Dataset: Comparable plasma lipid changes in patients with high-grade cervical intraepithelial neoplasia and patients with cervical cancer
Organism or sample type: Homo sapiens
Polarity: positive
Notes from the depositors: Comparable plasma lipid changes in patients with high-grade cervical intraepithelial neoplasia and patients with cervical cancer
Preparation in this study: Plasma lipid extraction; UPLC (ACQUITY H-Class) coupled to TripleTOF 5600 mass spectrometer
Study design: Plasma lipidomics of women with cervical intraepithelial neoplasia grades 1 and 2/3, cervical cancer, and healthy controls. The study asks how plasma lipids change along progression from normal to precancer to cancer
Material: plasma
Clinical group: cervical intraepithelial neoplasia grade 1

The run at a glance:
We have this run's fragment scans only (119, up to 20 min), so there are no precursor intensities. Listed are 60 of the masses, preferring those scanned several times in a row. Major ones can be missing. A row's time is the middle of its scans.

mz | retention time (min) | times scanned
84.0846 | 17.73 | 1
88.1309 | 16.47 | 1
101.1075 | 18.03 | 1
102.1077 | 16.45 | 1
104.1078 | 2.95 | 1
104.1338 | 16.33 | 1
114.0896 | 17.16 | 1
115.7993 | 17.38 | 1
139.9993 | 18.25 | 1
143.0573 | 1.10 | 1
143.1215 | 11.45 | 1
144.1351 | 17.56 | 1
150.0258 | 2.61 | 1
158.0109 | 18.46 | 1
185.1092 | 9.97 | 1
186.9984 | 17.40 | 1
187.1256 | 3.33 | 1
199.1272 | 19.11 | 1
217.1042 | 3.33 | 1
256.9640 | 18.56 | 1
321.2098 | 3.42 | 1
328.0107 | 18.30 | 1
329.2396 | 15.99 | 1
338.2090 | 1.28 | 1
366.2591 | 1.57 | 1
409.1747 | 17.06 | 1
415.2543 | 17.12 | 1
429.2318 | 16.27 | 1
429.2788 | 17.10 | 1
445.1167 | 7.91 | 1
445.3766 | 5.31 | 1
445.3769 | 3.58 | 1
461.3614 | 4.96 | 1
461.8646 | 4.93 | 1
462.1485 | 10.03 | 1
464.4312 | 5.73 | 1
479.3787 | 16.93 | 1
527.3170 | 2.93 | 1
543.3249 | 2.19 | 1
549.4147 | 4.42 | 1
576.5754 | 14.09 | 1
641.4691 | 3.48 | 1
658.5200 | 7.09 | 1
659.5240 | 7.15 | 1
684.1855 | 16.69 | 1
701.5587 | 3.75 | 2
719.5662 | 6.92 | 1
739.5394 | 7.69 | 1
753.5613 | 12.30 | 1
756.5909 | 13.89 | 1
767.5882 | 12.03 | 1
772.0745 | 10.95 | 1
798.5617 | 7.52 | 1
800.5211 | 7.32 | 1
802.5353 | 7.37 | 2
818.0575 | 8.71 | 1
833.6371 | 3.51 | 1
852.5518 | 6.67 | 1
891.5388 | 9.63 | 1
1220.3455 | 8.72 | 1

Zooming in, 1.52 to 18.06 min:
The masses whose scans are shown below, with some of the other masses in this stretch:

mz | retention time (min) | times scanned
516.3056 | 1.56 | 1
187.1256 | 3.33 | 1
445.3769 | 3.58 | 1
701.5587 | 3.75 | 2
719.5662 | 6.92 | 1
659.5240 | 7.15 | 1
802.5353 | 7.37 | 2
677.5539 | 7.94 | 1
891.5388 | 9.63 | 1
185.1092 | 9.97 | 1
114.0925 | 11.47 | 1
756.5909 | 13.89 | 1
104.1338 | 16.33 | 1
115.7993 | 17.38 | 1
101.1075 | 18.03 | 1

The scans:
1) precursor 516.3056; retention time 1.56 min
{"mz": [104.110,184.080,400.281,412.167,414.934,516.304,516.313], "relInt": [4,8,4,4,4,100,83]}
Best ion formula, uncertain: C24H48NNaO7P+.

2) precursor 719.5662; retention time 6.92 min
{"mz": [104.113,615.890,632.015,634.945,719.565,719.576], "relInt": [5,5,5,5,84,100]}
Best ion formula, uncertain: C39H80N2O7P+. This scan alone may not settle the call.

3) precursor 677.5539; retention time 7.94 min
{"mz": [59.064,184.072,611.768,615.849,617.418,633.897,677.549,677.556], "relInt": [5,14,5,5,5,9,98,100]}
Best ion formula, uncertain: C37H78N2O6P+.

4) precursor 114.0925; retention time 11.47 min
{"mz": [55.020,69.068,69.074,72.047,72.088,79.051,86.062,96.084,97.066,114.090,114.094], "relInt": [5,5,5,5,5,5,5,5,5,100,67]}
Best ion formula, uncertain: C6H12NO+.

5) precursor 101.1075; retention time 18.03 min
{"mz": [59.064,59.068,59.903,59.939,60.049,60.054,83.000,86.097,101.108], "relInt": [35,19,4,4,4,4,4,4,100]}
Best ion formula, uncertain: C5H13N2+.

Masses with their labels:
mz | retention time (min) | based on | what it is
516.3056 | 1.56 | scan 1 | tentatively C24H48NNaO7P+
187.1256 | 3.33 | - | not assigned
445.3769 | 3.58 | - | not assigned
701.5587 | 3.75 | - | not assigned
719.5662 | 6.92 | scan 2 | tentatively C39H80N2O7P+
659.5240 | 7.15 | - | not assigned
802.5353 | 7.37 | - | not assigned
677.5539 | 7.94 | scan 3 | tentatively C37H78N2O6P+
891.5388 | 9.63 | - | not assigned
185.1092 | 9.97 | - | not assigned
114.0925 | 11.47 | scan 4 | tentatively C6H12NO+
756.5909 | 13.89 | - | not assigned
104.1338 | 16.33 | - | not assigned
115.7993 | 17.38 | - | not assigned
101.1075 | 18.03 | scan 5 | tentatively C5H13N2+